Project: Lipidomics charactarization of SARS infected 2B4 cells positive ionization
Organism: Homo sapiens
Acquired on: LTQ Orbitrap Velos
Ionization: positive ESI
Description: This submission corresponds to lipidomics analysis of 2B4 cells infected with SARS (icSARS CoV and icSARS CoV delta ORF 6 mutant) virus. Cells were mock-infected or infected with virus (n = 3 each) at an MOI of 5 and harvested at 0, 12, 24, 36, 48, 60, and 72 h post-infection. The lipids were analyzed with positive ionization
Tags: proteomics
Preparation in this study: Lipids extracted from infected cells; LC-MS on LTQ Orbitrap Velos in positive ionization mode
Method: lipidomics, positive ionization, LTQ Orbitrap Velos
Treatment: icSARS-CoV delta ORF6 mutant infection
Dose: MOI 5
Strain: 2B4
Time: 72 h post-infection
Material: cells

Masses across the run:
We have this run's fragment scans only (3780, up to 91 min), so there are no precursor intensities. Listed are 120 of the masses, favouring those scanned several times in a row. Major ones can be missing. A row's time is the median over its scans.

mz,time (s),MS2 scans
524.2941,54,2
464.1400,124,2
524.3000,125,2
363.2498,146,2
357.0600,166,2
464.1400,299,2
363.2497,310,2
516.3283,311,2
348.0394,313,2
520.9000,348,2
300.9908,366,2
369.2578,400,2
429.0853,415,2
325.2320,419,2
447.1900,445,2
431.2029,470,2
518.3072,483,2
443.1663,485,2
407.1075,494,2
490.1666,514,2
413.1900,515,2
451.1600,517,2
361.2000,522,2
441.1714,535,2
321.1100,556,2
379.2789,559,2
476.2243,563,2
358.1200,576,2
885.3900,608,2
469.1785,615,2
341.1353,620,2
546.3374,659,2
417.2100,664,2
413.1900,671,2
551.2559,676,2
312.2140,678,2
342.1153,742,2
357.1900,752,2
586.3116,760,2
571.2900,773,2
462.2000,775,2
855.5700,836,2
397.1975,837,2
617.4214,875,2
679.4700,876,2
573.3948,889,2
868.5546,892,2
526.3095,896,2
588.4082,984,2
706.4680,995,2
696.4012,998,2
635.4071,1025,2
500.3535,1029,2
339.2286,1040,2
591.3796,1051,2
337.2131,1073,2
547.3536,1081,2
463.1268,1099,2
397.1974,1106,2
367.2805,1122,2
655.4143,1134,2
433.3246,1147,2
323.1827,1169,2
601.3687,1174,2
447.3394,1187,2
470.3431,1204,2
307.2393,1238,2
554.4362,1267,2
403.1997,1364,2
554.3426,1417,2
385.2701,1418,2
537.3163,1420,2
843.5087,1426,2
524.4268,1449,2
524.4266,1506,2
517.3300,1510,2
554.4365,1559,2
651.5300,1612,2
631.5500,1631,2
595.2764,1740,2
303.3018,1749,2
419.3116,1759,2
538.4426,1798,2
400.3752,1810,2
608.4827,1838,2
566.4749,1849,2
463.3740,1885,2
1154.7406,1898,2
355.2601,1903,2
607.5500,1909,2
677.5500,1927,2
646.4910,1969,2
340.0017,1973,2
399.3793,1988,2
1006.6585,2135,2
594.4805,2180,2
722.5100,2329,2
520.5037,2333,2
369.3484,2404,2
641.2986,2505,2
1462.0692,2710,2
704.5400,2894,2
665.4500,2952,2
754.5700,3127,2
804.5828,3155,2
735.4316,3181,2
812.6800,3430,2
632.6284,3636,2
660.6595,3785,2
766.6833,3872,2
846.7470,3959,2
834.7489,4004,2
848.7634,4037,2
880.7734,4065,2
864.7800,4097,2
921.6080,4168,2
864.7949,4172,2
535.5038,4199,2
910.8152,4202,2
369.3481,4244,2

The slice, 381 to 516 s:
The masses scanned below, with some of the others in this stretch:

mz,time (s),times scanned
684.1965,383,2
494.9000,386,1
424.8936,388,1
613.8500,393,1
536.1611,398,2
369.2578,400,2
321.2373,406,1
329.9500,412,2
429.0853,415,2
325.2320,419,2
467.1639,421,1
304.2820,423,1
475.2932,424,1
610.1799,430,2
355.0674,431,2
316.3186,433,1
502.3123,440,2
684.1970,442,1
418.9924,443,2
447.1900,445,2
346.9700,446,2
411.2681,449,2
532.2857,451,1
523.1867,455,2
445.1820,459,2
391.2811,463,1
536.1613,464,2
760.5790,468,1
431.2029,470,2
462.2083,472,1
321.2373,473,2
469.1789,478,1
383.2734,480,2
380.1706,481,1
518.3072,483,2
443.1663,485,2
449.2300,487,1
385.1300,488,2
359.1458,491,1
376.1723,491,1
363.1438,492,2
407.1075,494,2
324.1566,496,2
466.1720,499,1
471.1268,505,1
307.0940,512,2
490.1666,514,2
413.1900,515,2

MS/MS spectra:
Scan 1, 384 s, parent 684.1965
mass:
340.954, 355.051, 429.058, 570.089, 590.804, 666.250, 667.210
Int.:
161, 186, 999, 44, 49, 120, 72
Reads as siloxane background ion. This scan alone may not settle the call. Estimated probability 0.93.

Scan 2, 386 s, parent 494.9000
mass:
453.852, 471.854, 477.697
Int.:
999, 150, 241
Reads as inorganic or metal-containing ion. This scan alone may not settle the call. Estimated probability 0.77.

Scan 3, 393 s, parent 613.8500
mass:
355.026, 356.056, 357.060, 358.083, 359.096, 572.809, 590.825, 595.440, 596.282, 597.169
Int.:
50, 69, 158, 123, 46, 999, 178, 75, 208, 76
Reads as inorganic or metal-containing ion. This scan alone may not settle the call. Estimated probability 0.74.

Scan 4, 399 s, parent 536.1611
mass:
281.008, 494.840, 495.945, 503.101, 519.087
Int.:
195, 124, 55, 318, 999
Reads as siloxane background ion. This scan alone may not settle the call. Estimated probability 0.93.

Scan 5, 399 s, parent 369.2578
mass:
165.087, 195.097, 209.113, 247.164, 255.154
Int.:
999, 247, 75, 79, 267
Tentative formulas, best first: C19H38NaO5+, score 0.21.

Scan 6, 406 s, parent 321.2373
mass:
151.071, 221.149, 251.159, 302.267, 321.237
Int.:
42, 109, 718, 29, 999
Ion formula probably C18H34NaO3+. This scan alone may not settle the call. Estimated probability 0.78.

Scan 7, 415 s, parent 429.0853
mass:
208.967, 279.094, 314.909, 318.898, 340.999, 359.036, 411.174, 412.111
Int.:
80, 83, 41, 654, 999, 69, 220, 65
Reads as siloxane background ion. This scan alone may not settle the call. Estimated probability 0.93.

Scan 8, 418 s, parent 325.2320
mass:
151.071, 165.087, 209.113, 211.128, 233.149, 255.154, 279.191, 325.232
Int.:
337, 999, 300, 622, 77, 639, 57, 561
Tentative formulas, best first: C17H34NaO4+, score 0.25.

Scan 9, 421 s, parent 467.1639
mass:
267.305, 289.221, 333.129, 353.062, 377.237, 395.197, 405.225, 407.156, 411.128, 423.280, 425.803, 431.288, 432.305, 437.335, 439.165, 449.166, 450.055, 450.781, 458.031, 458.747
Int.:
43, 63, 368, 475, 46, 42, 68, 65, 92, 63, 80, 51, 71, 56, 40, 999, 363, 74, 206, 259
Ion formula probably C24H28NaO8+. Some main peaks are unassigned, so the spectrum may be mixed.

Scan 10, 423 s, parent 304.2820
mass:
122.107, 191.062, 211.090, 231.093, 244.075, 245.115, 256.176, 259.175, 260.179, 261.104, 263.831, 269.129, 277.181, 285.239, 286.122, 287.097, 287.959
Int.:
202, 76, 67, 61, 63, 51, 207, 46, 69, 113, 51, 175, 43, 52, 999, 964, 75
Ion formula probably C17H38NO3+. Some main peaks are unassigned, so the spectrum may be mixed.

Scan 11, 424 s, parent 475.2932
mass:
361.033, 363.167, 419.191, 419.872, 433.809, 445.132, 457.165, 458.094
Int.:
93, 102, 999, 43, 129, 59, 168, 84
Ion formula probably C28H44O4P+. This scan alone may not settle the call. Some main peaks are unassigned, so the spectrum may be mixed.

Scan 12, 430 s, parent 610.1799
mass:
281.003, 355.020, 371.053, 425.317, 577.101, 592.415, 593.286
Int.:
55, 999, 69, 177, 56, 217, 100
Reads as siloxane background ion. This scan alone may not settle the call. Estimated probability 0.93.

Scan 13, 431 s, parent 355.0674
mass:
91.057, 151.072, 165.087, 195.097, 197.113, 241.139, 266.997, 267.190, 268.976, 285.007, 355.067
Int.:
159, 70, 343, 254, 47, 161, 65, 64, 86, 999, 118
Reads as siloxane background ion. Estimated probability 0.95.

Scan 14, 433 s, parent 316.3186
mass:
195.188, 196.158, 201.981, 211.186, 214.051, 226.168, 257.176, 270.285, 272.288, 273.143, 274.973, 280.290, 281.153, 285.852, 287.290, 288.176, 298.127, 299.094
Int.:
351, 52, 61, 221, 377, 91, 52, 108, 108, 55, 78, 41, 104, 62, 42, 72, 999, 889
Ion formula probably C19H42NO2+. Some main peaks are unassigned, so the spectrum may be mixed.

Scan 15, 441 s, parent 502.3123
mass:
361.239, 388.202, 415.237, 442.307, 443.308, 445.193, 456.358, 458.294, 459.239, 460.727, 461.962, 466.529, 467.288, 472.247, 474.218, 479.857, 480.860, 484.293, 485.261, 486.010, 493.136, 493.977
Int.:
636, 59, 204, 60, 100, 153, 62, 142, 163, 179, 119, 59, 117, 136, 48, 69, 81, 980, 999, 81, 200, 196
Ion formula probably C29H44NO6+. This scan alone may not settle the call. Some main peaks are unassigned, so the spectrum may be mixed.

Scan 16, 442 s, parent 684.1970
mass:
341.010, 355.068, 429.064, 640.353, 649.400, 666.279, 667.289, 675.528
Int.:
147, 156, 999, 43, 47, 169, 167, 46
Reads as siloxane background ion. This scan alone may not settle the call. Estimated probability 0.93.

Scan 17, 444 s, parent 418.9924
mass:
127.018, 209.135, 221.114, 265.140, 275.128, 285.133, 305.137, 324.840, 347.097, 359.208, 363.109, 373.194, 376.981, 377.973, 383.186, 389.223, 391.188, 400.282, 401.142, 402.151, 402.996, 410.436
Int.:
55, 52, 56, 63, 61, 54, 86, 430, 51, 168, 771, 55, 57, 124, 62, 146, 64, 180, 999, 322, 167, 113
Reads as inorganic or metal-containing ion. This scan alone may not settle the call. Estimated probability 0.78.

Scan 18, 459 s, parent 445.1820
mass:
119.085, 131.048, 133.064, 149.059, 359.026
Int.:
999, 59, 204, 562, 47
Assigned product ions: 149.059 C9H9O2+, 119.085 C9H11+. The ion is C24H29O8+. Estimated probability 0.99.

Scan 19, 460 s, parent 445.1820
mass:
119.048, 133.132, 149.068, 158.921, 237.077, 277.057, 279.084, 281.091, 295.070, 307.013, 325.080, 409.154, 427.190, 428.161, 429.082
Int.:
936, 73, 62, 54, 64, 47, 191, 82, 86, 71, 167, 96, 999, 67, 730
The ion is C24H29O8+. This scan alone may not settle the call. Some main peaks are unassigned, so the spectrum may be mixed.

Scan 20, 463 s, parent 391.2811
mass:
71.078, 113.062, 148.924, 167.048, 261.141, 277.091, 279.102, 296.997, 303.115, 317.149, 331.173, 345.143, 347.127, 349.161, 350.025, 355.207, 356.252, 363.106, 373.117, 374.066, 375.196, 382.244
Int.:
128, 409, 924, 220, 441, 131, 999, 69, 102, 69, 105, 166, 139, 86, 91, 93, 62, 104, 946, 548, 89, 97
Ion formula probably C24H39O4+. Some main peaks are unassigned, so the spectrum may be mixed.

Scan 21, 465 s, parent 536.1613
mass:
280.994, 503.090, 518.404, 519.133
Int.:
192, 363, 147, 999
Reads as siloxane background ion. This scan alone may not settle the call. Estimated probability 0.93.

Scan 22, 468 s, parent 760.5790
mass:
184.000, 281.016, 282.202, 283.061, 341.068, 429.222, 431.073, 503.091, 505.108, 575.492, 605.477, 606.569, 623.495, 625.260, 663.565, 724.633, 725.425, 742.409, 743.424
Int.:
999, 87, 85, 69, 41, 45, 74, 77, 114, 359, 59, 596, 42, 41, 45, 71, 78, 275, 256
The ion is C42H83NO8P+. This scan alone may not settle the call.

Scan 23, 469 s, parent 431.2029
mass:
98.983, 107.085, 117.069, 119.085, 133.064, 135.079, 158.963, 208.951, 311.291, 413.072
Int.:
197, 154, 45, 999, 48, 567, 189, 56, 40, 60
Peaks explained: 135.079 C9H11O+, 119.085 C9H11+. The ion is C24H31O7+. Estimated probability 0.98.

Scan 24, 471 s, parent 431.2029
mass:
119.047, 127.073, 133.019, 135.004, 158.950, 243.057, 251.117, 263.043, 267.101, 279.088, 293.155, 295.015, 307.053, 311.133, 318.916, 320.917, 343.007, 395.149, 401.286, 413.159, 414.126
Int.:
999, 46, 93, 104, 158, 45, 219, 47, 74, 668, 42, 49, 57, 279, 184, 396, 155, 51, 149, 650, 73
Ion formula probably C24H31O7+. Some main peaks are unassigned, so the spectrum may be mixed.

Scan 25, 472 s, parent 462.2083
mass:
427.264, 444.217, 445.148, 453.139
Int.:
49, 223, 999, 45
Ion formula probably C24H32NO8+. Another ion of the same compound would help confirm this. Some main peaks are unassigned, so the spectrum may be mixed.

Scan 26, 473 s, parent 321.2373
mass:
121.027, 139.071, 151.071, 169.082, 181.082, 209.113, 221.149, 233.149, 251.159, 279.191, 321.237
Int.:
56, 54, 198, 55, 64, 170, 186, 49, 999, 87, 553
Tentative formulas, best first: C18H34NaO3+, score 0.15.

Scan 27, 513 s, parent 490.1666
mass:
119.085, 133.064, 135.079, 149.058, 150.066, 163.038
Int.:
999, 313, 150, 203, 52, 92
Assigned product ions: 163.038 C9H7O3+, 149.058 C9H9O2+, 135.079 C9H11O+, 133.064 C9H9O+, 119.085 C9H11+. The ion is best explained as C24H28NO10+.

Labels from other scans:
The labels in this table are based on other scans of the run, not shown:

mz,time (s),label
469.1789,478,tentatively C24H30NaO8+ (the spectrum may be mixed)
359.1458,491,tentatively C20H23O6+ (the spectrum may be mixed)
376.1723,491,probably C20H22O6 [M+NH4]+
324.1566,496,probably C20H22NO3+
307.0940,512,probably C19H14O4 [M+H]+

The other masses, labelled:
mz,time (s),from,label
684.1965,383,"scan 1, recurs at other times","probably a siloxane background ion (perhaps background, or a peak's tail)"
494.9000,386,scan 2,probably an inorganic or metal-containing ion
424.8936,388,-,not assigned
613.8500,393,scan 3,probably an inorganic or metal-containing ion
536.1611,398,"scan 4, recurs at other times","probably a siloxane background ion (perhaps background, or a peak's tail)"
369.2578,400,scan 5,not assigned
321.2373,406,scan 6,tentatively C18H34NaO3+
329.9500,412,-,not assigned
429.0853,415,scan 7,probably a siloxane background ion
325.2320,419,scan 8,not assigned
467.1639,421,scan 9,tentatively C24H28NaO8+ (the spectrum may be mixed)
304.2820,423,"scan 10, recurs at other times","tentatively C17H38NO3+ (the spectrum may be mixed) (perhaps background, or a peak's tail)"
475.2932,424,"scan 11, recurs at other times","tentatively C28H44O4P+ (the spectrum may be mixed) (perhaps background, or a peak's tail)"
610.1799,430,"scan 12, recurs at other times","probably a siloxane background ion (perhaps background, or a peak's tail)"
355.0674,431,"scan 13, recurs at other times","probably a siloxane background ion (perhaps background, or a peak's tail)"
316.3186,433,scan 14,tentatively C19H42NO2+ (the spectrum may be mixed)
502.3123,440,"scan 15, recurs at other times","tentatively C29H44NO6+ (the spectrum may be mixed) (perhaps background, or a peak's tail)"
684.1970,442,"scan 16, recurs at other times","probably a siloxane background ion (perhaps background, or a peak's tail)"
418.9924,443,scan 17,probably an inorganic or metal-containing ion
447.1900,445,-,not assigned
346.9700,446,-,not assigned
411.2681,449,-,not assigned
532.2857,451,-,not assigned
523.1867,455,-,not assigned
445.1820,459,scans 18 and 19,C24H29O8+
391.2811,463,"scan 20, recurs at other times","tentatively C24H39O4+ (the spectrum may be mixed) (perhaps background, or a peak's tail)"
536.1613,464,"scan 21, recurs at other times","probably a siloxane background ion (perhaps background, or a peak's tail)"
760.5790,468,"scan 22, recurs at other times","probably C42H83NO8P+ (perhaps background, or a peak's tail)"
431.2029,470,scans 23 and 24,C24H31O7+
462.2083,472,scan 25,tentatively C24H32NO8+ (the spectrum may be mixed)
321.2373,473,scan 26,not assigned
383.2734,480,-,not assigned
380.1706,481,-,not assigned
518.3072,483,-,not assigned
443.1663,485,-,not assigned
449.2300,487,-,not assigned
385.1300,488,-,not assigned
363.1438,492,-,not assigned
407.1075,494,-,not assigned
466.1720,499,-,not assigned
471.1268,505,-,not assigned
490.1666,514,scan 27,C24H28NO10+
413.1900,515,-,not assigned